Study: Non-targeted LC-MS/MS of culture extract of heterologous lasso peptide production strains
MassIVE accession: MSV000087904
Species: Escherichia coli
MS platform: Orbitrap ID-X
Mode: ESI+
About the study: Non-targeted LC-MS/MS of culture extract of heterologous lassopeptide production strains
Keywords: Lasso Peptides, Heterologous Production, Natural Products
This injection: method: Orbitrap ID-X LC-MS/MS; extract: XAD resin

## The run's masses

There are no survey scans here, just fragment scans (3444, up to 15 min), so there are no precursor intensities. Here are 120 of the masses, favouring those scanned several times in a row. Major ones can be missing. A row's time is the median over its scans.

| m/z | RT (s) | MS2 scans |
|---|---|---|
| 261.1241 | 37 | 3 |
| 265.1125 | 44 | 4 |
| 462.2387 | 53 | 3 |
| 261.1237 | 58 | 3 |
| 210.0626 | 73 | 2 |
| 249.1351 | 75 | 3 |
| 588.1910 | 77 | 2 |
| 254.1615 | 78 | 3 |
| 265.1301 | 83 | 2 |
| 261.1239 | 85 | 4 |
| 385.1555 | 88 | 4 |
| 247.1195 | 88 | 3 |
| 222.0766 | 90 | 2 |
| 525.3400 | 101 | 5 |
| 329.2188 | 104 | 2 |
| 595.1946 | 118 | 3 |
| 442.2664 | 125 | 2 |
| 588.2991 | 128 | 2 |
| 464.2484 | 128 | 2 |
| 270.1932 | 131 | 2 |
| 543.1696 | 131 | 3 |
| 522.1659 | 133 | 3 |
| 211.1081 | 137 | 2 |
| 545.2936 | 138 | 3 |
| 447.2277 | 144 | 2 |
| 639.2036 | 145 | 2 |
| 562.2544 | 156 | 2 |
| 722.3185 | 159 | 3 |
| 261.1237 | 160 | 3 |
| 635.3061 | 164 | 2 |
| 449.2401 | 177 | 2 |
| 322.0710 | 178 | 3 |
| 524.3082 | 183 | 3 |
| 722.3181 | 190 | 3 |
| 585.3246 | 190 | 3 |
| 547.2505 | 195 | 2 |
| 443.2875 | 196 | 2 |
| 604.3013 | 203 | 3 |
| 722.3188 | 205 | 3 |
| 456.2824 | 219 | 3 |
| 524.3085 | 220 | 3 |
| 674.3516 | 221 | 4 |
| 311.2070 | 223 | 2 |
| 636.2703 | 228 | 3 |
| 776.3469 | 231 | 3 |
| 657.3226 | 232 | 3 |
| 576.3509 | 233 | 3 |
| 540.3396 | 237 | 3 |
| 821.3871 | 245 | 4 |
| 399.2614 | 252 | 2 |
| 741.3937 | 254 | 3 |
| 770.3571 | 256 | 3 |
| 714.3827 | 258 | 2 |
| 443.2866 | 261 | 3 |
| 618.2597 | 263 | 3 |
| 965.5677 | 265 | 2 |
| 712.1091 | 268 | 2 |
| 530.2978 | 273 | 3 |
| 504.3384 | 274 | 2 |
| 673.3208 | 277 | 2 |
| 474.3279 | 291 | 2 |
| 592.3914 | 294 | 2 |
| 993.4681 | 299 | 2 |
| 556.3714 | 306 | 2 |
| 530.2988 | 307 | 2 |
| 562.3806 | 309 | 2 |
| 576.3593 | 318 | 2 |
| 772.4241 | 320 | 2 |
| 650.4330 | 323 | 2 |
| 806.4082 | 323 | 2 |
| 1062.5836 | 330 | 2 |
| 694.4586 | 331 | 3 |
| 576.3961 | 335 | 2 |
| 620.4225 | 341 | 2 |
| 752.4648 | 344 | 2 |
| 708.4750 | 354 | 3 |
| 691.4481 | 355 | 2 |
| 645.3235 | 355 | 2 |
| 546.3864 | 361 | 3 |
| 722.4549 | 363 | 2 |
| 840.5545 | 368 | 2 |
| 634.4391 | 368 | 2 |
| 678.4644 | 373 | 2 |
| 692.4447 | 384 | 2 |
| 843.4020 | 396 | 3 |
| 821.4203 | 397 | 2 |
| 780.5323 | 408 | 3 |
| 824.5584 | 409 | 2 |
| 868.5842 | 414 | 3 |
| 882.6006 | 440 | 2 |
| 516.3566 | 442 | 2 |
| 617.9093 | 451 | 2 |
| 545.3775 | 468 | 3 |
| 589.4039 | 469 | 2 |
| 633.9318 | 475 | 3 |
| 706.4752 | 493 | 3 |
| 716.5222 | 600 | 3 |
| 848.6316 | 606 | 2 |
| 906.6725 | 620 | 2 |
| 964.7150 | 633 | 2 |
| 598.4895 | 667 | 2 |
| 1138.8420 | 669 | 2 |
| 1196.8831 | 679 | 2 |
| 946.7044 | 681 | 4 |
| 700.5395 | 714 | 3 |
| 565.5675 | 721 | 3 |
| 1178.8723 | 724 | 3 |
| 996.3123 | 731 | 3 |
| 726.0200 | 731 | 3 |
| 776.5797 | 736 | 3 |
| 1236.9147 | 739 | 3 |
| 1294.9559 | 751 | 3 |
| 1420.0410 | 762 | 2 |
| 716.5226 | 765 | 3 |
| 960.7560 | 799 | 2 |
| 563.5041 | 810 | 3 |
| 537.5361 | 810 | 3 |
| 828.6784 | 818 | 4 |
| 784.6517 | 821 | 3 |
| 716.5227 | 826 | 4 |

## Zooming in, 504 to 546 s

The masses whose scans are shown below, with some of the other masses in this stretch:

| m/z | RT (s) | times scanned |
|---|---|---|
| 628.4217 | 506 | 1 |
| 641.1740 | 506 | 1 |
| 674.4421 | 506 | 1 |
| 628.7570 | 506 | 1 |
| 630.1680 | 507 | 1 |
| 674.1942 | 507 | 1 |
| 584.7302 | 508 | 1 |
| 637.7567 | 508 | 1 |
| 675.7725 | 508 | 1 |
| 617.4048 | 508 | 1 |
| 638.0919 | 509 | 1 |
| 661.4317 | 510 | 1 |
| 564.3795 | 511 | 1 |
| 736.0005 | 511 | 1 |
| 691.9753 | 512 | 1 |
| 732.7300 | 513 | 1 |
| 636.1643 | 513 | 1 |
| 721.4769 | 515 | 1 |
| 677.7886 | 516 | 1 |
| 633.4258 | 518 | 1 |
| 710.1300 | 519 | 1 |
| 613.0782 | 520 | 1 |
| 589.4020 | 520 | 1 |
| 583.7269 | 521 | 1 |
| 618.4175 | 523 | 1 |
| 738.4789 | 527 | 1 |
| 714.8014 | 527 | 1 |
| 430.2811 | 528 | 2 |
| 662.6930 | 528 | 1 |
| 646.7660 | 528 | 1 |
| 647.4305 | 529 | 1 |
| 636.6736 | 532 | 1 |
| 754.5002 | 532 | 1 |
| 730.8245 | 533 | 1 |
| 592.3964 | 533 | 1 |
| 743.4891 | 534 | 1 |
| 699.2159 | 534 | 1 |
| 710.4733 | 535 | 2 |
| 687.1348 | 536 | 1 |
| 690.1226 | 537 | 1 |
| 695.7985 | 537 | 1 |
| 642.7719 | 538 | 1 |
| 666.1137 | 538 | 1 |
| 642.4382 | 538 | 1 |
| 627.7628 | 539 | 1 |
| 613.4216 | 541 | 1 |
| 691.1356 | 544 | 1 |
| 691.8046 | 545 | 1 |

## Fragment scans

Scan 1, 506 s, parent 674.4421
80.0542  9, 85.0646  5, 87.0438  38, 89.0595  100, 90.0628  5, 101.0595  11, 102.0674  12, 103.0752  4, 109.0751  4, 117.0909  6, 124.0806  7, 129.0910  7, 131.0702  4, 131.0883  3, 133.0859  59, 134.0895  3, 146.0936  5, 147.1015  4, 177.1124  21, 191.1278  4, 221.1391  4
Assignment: Small ions: 129.0910 C7H13O2+, 89.0595 C4H9O2+, 87.0438 C4H7O2+. Possible markers: 89.0595 (polyethylene glycol unit).

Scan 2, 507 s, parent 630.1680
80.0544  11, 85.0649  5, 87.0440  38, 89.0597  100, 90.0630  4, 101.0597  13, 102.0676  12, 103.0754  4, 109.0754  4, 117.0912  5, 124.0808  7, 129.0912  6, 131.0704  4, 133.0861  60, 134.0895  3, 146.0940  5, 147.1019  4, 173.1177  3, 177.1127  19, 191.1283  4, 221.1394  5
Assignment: Formula C26H28O17 ([M+NH4]+), rings plus double bonds: 13. No structure assigned.
Fragment ions: 85.0649 = C5H9O+; 87.0440 = C4H7O2+; 89.0597 = C4H9O2+; 101.0597 = C5H9O2+; 117.0912 = C6H13O2+; 129.0912 = C7H13O2+; 131.0704 = C6H11O3+; 177.1127 = C8H17O4+; 191.1283 = C9H19O4+; 221.1394 = C10H21O5+

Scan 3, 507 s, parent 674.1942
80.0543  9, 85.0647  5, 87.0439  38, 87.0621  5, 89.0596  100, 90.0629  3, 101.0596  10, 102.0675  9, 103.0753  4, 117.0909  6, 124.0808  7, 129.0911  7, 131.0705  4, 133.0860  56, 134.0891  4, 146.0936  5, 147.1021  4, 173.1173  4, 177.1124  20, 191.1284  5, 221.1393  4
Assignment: C28H36NO18+ fits the precursor's mass; [M+NH4]+ of C28H32O18. Structure not assigned.
Fragment ions: 85.0647 = C5H9O+; 87.0439 = C4H7O2+; 89.0596 = C4H9O2+; 101.0596 = C5H9O2+; 117.0909 = C6H13O2+; 129.0911 = C7H13O2+; 131.0705 = C6H11O3+; 177.1124 = C8H17O4+; 191.1284 = C9H19O4+

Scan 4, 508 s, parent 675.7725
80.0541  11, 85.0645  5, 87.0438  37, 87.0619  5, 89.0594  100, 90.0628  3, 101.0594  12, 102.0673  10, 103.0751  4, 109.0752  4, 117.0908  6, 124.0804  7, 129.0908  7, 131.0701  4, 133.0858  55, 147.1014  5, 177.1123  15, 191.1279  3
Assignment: Small ions: 89.0594 C4H9O2+, 87.0438 C4H7O2+. Possible markers: 89.0594 (polyethylene glycol unit).

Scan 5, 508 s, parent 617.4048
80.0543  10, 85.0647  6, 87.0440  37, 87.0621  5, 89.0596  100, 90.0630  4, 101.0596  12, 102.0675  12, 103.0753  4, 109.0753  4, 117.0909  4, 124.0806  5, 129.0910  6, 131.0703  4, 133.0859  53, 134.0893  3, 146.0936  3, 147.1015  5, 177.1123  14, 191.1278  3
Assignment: Small ions: 147.1015 C7H15O3+, 129.0910 C7H13O2+, 101.0596 C5H9O2+, 89.0596 C4H9O2+, 87.0440 C4H7O2+, 85.0647 C5H9O+. Possible markers: 89.0596 (polyethylene glycol unit). Candidate ion formulas, none certain: C36H57O8+ 0.44.

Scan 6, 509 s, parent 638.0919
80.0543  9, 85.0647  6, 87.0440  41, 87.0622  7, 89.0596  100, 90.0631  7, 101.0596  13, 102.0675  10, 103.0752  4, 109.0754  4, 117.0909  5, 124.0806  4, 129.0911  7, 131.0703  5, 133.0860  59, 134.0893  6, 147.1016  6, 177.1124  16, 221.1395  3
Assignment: Small ions: 147.1016 C7H15O3+, 129.0911 C7H13O2+, 101.0596 C5H9O2+, 89.0596 C4H9O2+, 87.0440 C4H7O2+, 85.0647 C5H9O+. Possible markers: 89.0596 (polyethylene glycol unit).

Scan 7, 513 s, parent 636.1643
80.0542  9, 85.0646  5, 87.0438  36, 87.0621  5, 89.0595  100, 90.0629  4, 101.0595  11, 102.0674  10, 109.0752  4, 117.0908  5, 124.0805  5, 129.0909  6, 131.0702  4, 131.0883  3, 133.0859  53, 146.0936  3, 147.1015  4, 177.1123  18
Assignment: Small ions: 89.0595 C4H9O2+, 87.0438 C4H7O2+. Possible markers: 89.0595 (polyethylene glycol unit). Candidate ion formulas, none certain: C21H34NO21+ 0.28.

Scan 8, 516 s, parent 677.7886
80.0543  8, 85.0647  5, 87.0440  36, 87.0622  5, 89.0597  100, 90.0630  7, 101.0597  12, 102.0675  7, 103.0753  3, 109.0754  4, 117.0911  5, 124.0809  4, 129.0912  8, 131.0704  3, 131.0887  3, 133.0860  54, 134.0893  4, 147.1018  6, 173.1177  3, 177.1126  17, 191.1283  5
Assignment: Small ions: 147.1018 C7H15O3+, 129.0912 C7H13O2+, 117.0911 C6H13O2+, 101.0597 C5H9O2+, 89.0597 C4H9O2+, 87.0440 C4H7O2+, 85.0647 C5H9O+. Possible markers: 89.0597 (polyethylene glycol unit).

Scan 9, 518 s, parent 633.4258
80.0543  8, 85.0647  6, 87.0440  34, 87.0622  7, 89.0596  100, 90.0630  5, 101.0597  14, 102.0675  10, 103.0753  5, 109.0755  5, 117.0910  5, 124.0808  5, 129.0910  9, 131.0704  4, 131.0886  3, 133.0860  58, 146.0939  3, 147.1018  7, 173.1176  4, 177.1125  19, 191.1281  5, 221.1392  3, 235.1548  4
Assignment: Small ions: 147.1018 C7H15O3+, 129.0910 C7H13O2+, 117.0910 C6H13O2+, 103.0753 C5H11O2+, 101.0597 C5H9O2+, 89.0596 C4H9O2+, 87.0440 C4H7O2+, 85.0647 C5H9O+. Possible markers: 89.0596 (polyethylene glycol unit).

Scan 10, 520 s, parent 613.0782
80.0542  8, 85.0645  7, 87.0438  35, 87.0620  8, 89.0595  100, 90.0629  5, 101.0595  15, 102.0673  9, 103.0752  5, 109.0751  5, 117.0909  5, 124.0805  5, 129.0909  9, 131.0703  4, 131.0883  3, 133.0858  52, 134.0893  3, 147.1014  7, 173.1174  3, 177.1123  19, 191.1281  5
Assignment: Small ions: 89.0595 C4H9O2+, 87.0438 C4H7O2+. Possible markers: 89.0595 (polyethylene glycol unit). Candidate ion formulas, none certain: C26H26ClO13S+ 0.10.

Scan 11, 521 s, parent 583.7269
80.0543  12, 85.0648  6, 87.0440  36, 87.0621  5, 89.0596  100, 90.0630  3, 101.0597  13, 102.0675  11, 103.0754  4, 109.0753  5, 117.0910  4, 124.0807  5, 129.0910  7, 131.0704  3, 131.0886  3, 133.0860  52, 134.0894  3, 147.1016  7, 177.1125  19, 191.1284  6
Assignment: Small ions: 147.1016 C7H15O3+, 129.0910 C7H13O2+, 101.0597 C5H9O2+, 89.0596 C4H9O2+, 87.0440 C4H7O2+, 85.0648 C5H9O+. Possible markers: 89.0596 (polyethylene glycol unit).

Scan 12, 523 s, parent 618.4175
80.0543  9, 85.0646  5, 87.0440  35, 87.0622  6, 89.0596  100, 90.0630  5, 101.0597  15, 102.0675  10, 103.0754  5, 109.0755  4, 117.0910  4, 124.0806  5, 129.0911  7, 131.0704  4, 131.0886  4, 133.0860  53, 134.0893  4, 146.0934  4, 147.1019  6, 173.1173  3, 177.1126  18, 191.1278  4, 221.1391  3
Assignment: Small ions: 147.1019 C7H15O3+, 129.0911 C7H13O2+, 103.0754 C5H11O2+, 101.0597 C5H9O2+, 89.0596 C4H9O2+, 87.0440 C4H7O2+. Possible markers: 89.0596 (polyethylene glycol unit).

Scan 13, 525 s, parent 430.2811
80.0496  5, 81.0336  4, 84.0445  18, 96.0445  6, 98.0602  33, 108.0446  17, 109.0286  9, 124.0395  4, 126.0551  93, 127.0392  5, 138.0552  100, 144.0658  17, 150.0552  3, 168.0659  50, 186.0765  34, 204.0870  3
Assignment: Composition C22H40NO7+; not identified further.
Possible structures for C22H41NO8 [M+H-H2O]+ (probability): CCCCCCCCCCCC(O)CC(=O)OC1C(O)C(CO)OC(O)C1NC(C)=O, p=9%; other, p=91%
Fragment ions: 80.0496 = C5H6N+; 84.0445 = C4H6NO+; 96.0445 = C5H6NO+; 98.0602 = C5H8NO+; 108.0446 = C6H6NO+; 109.0286 = C6H5O2+; 124.0395 = C6H6NO2+; 126.0551 = C6H8NO2+; 127.0392 = C6H7O3+; 138.0552 = C7H8NO2+; 144.0658 = C6H10NO3+; 168.0659 = C8H10NO3+; 186.0765 = C8H12NO4+

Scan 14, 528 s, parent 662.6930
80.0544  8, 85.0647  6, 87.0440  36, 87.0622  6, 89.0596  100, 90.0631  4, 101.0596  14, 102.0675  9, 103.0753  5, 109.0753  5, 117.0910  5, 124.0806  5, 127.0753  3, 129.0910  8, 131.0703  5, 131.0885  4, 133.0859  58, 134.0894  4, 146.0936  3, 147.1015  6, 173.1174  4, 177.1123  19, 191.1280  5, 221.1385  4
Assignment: Small ions: 147.1015 C7H15O3+, 129.0910 C7H13O2+, 117.0910 C6H13O2+, 101.0596 C5H9O2+, 89.0596 C4H9O2+, 87.0440 C4H7O2+, 85.0647 C5H9O+. Possible markers: 89.0596 (polyethylene glycol unit).

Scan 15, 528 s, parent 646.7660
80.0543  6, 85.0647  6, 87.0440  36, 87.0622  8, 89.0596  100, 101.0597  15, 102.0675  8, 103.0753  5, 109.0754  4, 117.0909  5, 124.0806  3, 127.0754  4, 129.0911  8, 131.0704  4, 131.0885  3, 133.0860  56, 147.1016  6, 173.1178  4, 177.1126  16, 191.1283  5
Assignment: Small ions: 147.1016 C7H15O3+, 129.0911 C7H13O2+, 101.0597 C5H9O2+, 89.0596 C4H9O2+, 87.0440 C4H7O2+, 85.0647 C5H9O+. Possible markers: 89.0596 (polyethylene glycol unit).

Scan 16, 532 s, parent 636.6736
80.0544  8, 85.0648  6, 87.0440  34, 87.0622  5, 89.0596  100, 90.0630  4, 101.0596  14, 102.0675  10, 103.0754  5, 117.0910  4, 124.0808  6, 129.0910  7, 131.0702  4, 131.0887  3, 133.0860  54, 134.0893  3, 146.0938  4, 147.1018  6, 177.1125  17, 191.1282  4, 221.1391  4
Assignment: Small ions: 147.1018 C7H15O3+, 129.0910 C7H13O2+, 101.0596 C5H9O2+, 89.0596 C4H9O2+, 87.0440 C4H7O2+, 85.0648 C5H9O+. Possible markers: 89.0596 (polyethylene glycol unit).

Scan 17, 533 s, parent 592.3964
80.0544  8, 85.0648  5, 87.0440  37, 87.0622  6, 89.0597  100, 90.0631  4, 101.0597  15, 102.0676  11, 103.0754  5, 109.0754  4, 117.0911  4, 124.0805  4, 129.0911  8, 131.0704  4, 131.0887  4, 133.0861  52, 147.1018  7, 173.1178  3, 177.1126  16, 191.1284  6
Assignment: Small ions: 147.1018 C7H15O3+, 129.0911 C7H13O2+, 103.0754 C5H11O2+, 101.0597 C5H9O2+, 89.0597 C4H9O2+, 87.0440 C4H7O2+, 85.0648 C5H9O+. Possible markers: 89.0597 (polyethylene glycol unit). Candidate ion formulas, none certain: C32H54N3O7+ 0.47.

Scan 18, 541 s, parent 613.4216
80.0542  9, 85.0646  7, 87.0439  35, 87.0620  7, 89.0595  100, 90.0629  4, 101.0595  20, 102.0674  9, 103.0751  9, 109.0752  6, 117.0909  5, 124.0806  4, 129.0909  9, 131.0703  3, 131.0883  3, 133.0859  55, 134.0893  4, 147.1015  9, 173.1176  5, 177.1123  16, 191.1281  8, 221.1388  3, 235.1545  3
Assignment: Small ions: 147.1015 C7H15O3+, 129.0909 C7H13O2+, 117.0909 C6H13O2+, 89.0595 C4H9O2+, 87.0439 C4H7O2+. Possible markers: 89.0595 (polyethylene glycol unit).

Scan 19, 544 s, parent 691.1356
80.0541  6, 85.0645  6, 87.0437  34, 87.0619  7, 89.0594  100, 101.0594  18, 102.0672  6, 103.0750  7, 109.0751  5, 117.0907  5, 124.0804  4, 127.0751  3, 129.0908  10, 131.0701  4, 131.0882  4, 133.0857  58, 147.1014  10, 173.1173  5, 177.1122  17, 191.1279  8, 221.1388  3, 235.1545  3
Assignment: C27H31O21+ fits the precursor's mass; [M+H]+ of C27H30O21. Structure not assigned.
Fragment ions: 85.0645 = C5H9O+; 87.0437 = C4H7O2+; 89.0594 = C4H9O2+; 101.0594 = C5H9O2+; 103.0750 = C5H11O2+; 117.0907 = C6H13O2+; 129.0908 = C7H13O2+; 131.0701 = C6H11O3+; 147.1014 = C7H15O3+; 173.1173 = C9H17O3+; 177.1122 = C8H17O4+; 191.1279 = C9H19O4+

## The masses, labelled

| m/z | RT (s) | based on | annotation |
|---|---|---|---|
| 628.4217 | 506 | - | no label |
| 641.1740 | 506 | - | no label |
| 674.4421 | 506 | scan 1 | no label |
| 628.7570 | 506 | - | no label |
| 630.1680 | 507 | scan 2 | probably C26H28O17 [M+NH4]+ |
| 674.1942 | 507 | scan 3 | probably C28H32O18 [M+NH4]+ |
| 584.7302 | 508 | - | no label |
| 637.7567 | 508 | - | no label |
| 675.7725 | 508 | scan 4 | no label |
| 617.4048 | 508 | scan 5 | no label |
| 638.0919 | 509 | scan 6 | no label |
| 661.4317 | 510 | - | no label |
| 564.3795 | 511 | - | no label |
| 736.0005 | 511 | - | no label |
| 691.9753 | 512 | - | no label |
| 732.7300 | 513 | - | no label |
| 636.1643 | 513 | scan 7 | no label |
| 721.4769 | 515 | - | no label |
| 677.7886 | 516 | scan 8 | no label |
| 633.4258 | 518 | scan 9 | no label |
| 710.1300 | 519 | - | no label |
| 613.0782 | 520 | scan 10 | no label |
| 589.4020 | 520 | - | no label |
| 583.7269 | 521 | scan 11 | no label |
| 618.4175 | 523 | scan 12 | no label |
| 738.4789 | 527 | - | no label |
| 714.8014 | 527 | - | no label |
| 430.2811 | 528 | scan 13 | C22H40NO7+ |
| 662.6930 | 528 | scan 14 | no label |
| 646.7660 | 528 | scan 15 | no label |
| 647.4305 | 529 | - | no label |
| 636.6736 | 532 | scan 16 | no label |
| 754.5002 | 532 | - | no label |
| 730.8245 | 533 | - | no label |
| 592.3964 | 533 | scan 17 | no label |
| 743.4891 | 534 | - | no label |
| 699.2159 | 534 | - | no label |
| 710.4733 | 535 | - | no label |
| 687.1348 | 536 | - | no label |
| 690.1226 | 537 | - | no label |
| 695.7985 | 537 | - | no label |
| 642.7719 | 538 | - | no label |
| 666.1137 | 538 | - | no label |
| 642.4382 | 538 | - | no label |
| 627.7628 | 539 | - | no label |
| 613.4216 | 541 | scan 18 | no label |
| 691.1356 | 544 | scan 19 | probably C27H30O21 [M+H]+ |
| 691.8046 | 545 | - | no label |